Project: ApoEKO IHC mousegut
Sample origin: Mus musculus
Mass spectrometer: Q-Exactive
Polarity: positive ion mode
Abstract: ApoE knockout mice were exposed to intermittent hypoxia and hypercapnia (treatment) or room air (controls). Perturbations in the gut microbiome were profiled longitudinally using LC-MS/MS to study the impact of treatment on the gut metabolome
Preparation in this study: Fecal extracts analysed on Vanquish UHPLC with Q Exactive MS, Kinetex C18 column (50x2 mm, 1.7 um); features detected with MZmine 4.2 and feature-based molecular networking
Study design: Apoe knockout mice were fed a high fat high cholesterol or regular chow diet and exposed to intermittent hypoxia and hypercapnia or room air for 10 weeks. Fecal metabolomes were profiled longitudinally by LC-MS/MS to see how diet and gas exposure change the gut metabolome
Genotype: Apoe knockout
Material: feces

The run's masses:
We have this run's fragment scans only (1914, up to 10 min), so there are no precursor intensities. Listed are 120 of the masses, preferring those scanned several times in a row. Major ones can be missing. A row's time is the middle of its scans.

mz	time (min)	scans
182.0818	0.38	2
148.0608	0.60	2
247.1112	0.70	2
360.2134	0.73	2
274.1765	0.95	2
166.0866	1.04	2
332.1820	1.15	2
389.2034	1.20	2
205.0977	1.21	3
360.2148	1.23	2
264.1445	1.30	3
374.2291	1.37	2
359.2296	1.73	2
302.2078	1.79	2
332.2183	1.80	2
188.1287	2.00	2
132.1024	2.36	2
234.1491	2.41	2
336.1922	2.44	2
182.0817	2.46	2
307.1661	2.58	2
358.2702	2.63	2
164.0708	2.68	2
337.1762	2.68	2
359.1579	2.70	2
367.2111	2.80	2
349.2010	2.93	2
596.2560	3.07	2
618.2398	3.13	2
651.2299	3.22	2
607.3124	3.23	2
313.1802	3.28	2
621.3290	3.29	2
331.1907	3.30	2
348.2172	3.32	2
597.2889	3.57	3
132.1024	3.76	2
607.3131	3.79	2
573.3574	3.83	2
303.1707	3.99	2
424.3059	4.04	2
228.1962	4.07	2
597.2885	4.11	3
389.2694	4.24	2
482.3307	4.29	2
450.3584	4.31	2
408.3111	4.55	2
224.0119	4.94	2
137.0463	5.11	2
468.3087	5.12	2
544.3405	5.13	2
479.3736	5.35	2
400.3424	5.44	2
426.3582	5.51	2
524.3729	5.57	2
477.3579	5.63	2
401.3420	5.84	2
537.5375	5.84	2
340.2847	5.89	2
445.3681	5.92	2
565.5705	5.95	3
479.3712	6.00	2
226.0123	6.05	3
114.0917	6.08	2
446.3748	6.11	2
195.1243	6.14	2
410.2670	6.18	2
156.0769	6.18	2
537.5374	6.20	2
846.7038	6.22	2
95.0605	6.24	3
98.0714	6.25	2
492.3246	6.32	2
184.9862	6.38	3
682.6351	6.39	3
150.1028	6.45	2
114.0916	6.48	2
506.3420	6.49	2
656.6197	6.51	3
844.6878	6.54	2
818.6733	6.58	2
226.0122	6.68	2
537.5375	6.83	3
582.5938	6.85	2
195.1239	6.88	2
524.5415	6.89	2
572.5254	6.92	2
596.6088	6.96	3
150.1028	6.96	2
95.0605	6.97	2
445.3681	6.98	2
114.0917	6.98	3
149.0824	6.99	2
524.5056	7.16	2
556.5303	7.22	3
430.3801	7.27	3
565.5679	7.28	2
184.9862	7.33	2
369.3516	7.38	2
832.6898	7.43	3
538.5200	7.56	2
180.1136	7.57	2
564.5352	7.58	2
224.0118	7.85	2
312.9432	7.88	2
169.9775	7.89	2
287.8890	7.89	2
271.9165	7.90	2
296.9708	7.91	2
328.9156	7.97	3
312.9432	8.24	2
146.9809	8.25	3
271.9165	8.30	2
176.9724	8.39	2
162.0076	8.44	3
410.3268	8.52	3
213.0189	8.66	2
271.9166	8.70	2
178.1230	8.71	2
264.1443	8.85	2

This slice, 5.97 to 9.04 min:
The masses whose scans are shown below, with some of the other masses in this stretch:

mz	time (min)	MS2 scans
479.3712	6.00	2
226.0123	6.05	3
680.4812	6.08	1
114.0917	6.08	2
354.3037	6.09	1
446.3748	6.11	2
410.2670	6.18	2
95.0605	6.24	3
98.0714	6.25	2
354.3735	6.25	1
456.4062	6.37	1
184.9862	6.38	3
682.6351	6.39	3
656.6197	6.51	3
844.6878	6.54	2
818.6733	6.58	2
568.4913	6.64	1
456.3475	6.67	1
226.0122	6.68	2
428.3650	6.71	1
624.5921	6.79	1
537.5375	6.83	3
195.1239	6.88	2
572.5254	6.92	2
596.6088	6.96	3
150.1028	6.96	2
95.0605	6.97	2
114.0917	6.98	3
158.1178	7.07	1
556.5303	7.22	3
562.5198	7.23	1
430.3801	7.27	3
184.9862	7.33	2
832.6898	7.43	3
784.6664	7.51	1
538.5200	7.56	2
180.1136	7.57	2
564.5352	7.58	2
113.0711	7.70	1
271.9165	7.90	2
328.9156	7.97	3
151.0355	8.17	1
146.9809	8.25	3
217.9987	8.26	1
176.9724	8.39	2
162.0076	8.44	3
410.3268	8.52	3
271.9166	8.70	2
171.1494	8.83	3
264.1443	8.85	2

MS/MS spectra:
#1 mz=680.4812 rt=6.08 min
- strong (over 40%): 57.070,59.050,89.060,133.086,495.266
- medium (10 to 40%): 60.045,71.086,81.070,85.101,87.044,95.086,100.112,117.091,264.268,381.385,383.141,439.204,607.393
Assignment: Ion formula probably C42H67NO4P+. Class: Organic phosphoric acids and derivatives. A better scan would help confirm this.
Annotated peaks: 607.393 C38H56O4P+ (C4H11N lost); 495.266 C30H40O4P+; 439.204 C26H32O4P+; 383.141 C22H24O4P+; 264.268 C18H34N+; 95.086 C7H11+; 85.101 C6H13+; 81.070 C6H9+; 71.086 C5H11+; 59.050 C3H7O+; 57.070 C4H9+

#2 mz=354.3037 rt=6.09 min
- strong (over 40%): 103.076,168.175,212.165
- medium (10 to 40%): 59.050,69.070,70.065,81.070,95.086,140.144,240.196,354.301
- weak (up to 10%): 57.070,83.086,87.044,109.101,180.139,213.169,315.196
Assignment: Fragments with one fitting formula: 140.144 C9H18N+, 109.101 C8H13+, 103.076 C5H11O2+, 95.086 C7H11+, 87.044 C4H7O2+, 83.086 C6H11+, 81.070 C6H9+, 70.065 C4H8N+, 69.070 C5H9+, 59.050 C3H7O+, 57.070 C4H9+. Often a marker: 70.065 (proline immonium); isomers are possible.

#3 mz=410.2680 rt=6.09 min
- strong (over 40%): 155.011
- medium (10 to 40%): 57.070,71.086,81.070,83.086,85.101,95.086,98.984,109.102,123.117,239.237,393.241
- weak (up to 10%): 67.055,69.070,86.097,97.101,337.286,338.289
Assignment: Ion C19H41NO6P+, likely [M+NH4]+ of C19H37O6P; structure open. Class: Glycerophospholipids.
Chance of each structure for C19H37O6P [M+NH4]+: CPA(16:0/0:0), CCCCCCCCCCCCCCCC(=O)OCC1COP(=O)(O)O1 (56%); other (44%)
Annotated peaks: 393.241 C19H38O6P+ (NH3 lost); 239.237 C16H31O+; 155.011 C3H8O5P+; 123.117 C9H15+; 109.102 C8H13+; 98.984 H4O4P+; 97.101 C7H13+; 95.086 C7H11+; 85.101 C6H13+; 83.086 C6H11+; 81.070 C6H9+; 71.086 C5H11+; 69.070 C5H9+; 67.055 C5H7+; 57.070 C4H9+

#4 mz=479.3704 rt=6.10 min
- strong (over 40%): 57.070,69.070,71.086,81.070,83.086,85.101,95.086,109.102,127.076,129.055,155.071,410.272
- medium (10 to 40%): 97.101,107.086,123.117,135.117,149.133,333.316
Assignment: Fragments with one fitting formula: 155.071 C8H11O3+, 149.133 C11H17+, 135.117 C10H15+, 129.055 C6H9O3+, 127.076 C7H11O2+, 123.117 C9H15+, 109.102 C8H13+, 107.086 C8H11+, 97.101 C7H13+, 95.086 C7H11+, 85.101 C6H13+, 83.086 C6H11+, 81.070 C6H9+, 71.086 C5H11+, 69.070 C5H9+, 57.070 C4H9+. Tentative formulas, best first: C24H51N2O7+ 0.14.

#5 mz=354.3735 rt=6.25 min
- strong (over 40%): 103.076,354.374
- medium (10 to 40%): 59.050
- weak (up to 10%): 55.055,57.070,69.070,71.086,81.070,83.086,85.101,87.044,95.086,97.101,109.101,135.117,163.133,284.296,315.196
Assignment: Fragments with one fitting formula: 103.076 C5H11O2+, 97.101 C7H13+, 95.086 C7H11+, 87.044 C4H7O2+, 83.086 C6H11+, 81.070 C6H9+, 69.070 C5H9+, 59.050 C3H7O+, 57.070 C4H9+.

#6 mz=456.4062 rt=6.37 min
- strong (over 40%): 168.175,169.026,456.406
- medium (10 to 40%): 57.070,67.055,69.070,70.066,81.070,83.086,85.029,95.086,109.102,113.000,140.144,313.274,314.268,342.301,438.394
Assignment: Fragments with one fitting formula: 168.175 C11H22N+, 140.144 C9H18N+, 109.102 C8H13+, 95.086 C7H11+, 85.029 C4H5O2+, 83.086 C6H11+, 81.070 C6H9+, 70.066 C4H8N+, 69.070 C5H9+, 67.055 C5H7+, 57.070 C4H9+. Often a marker: 70.066 (proline immonium); isomers are possible.

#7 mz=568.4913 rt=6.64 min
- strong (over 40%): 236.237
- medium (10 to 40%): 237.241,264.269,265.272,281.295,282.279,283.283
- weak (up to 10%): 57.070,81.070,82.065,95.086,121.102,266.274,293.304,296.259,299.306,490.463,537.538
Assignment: Ion formula probably C34H66NO5+.
Annotated peaks: 490.463 C32H60NO2+ (C2H6O3 lost); 296.259 C18H34NO2+; 282.279 C18H36NO+; 264.269 C18H34N+; 236.237 C16H30N+; 95.086 C7H11+; 82.065 C5H8N+; 81.070 C6H9+

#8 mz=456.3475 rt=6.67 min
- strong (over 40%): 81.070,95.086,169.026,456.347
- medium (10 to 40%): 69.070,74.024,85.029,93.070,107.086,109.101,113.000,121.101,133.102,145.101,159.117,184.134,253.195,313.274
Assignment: Composition C29H46NO3+; not identified further. Class: Steroids and steroid derivatives.
Annotated peaks: 456.347 C29H46NO3+ precursor; 313.274 C19H37O3+; 253.195 C19H25+; 184.134 C10H18NO2+; 159.117 C12H15+; 145.101 C11H13+; 133.102 C10H13+; 121.101 C9H13+; 109.101 C8H13+; 107.086 C8H11+; 95.086 C7H11+; 93.070 C7H9+; 85.029 C4H5O2+; 81.070 C6H9+; 74.024 C2H4NO2+; 69.070 C5H9+

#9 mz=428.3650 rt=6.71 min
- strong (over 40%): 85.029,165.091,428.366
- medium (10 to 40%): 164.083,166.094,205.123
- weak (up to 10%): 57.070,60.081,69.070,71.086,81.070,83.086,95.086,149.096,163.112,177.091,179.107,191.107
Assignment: Fragments with one fitting formula: 163.112 C11H15O+, 149.096 C10H13O+, 85.029 C4H5O2+, 83.086 C6H11+, 69.070 C5H9+, 60.081 C3H10N+, 57.070 C4H9+. Often a marker: 85.029 (the acylcarnitine marker); isomers are possible. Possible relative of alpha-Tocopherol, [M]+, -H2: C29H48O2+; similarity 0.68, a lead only.

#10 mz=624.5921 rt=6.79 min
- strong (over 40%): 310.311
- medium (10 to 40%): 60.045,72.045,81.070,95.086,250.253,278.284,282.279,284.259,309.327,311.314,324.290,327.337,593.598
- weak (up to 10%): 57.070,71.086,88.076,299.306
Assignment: Ion C39H78NO4+, likely [M+H]+ of C39H77NO4; structure open.
Annotated peaks: 324.290 C20H38NO2+; 310.311 C20H40NO+; 284.259 C17H34NO2+; 282.279 C18H36NO+; 278.284 C19H36N+; 250.253 C17H32N+; 95.086 C7H11+; 88.076 C4H10NO+; 81.070 C6H9+; 72.045 C3H6NO+; 71.086 C5H11+; 60.045 C2H6NO+; 57.070 C4H9+

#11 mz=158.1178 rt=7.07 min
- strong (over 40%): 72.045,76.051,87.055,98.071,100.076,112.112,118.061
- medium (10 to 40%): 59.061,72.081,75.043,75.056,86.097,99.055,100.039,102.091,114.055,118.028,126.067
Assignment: Ion C8H16NO2+, likely [M+H]+ of C8H15NO2; structure open.

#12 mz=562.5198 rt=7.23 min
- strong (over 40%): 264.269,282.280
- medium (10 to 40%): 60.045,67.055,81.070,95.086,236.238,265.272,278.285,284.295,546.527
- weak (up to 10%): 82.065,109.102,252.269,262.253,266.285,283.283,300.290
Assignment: Fragments are those of a ceramide. Mass fits Cer 36:3;O2, C36H67NO3, as [M+H]+.
Annotated peaks: 300.290 C18H38NO2+; 284.295 C18H38NO+; 282.280 C18H36NO+; 278.285 C19H36N+; 266.285 C18H36N+; 264.269 C18H34N+; 262.253 C18H32N+; 252.269 C17H34N+; 236.238 C16H30N+; 109.102 C8H13+; 95.086 C7H11+; 82.065 C5H8N+; 81.070 C6H9+; 67.055 C5H7+; 60.045 C2H6NO+

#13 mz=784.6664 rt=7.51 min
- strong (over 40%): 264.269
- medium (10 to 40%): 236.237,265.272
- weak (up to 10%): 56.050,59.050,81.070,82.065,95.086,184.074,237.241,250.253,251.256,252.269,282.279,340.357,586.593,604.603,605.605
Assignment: hexosylceramide; HexCer 18:1;O2/22:0; C46H89NO8; [M+H]+.
Annotated peaks: 282.279 C18H36NO+; 264.269 C18H34N+; 252.269 C17H34N+; 250.253 C17H32N+; 236.237 C16H30N+

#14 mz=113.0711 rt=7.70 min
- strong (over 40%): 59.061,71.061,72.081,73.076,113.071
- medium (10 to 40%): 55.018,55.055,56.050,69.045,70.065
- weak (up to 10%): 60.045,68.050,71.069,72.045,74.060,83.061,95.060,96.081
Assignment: Ion C5H9N2O+, likely [M+H]+ of C5H8N2O; structure open.
Chance of each structure for C5H8N2O [M+H]+: 2-methyl-4,5-dihydro-1H-pyrimidin-6-one, CC1=NCCC(=O)N1 (18%); N-(1-aminoethylidene)prop-2-enamide, C=CC(=O)N=C(C)N (4%); 6-Methyl-2,3,4,5-tetrahydropyridazin-3-one, CC1=NNC(=O)CC1 (4%); other (74%)
Annotated peaks: 113.071 C5H9N2O+ precursor; 95.060 C5H7N2+ (H2O lost); 83.061 C4H7N2+ (CH2O lost); 74.060 C3H8NO+ (C2HN lost); 72.045 C3H6NO+ (C2H3N lost); 71.061 C3H7N2+ (C2H2O lost); 70.065 C4H8N+ (HNCO lost); 69.045 C3H5N2+ (C2H4O lost); 68.050 C4H6N+ (CH3NO lost); 60.045 C2H6NO+ (C3H3N lost); 59.061 C2H7N2+ (C3H2O lost); 56.050 C3H6N+ (C2H3NO lost); 55.055 C4H7+ (CH2N2O lost); 55.018 C3H3O+ (C2H6N2 lost)

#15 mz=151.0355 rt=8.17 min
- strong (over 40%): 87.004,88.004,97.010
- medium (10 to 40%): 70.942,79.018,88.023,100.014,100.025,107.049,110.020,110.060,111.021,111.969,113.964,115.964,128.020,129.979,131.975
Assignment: No annotation.

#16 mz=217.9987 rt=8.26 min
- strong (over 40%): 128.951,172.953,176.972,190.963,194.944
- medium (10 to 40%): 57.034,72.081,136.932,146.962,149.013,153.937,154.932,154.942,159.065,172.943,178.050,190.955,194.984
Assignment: Reads as inorganic or metal-containing ion.

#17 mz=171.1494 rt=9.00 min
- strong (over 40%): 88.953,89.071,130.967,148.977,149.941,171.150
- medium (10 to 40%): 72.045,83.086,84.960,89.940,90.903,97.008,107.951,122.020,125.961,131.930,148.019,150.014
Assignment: Ion formula probably C9H19N2O+. Much of the strong signal is not assigned to this ion.

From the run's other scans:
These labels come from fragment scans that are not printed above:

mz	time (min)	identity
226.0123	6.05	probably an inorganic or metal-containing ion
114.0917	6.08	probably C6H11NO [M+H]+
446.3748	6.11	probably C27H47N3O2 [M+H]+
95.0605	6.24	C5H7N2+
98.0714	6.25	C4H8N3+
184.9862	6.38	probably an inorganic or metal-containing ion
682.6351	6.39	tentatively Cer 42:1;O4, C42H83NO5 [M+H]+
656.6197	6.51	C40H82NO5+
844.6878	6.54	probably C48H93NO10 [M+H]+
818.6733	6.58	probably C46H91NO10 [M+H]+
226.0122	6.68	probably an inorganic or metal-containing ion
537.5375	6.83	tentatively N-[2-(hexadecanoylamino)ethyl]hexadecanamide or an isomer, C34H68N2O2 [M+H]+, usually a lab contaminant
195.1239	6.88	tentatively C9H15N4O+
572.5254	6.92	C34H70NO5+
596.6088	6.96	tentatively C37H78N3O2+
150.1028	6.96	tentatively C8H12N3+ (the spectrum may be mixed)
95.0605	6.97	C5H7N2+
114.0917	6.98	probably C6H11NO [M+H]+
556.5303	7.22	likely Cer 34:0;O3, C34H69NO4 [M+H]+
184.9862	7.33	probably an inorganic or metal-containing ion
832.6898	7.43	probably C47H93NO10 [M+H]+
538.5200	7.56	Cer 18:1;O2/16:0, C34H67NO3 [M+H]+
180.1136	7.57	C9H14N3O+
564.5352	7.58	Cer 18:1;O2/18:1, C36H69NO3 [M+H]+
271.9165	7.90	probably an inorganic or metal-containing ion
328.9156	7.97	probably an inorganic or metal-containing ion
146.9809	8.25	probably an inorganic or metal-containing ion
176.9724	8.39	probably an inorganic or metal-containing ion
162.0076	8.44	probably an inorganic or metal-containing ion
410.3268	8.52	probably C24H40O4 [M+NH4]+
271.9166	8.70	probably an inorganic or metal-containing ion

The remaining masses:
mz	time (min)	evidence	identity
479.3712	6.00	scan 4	not assigned
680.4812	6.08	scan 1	tentatively C42H67NO4P+
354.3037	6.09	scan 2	not assigned
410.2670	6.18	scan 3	probably C19H37O6P [M+NH4]+
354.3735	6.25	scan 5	not assigned
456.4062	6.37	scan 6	not assigned
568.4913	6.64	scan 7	tentatively C34H66NO5+
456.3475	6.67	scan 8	C29H46NO3+
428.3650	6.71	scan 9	not assigned
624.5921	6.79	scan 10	probably C39H77NO4 [M+H]+
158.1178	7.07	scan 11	probably C8H15NO2 [M+H]+
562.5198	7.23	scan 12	Cer 36:3;O2, C36H67NO3 [M+H]+
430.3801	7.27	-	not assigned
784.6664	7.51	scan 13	HexCer 18:1;O2/22:0, C46H89NO8 [M+H]+
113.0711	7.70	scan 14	probably C5H8N2O [M+H]+
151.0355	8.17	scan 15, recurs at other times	not assigned (perhaps background, or a peak's tail)
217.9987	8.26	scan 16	probably an inorganic or metal-containing ion
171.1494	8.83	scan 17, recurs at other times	tentatively C9H19N2O+ (the spectrum may be mixed) (perhaps background, or a peak's tail)
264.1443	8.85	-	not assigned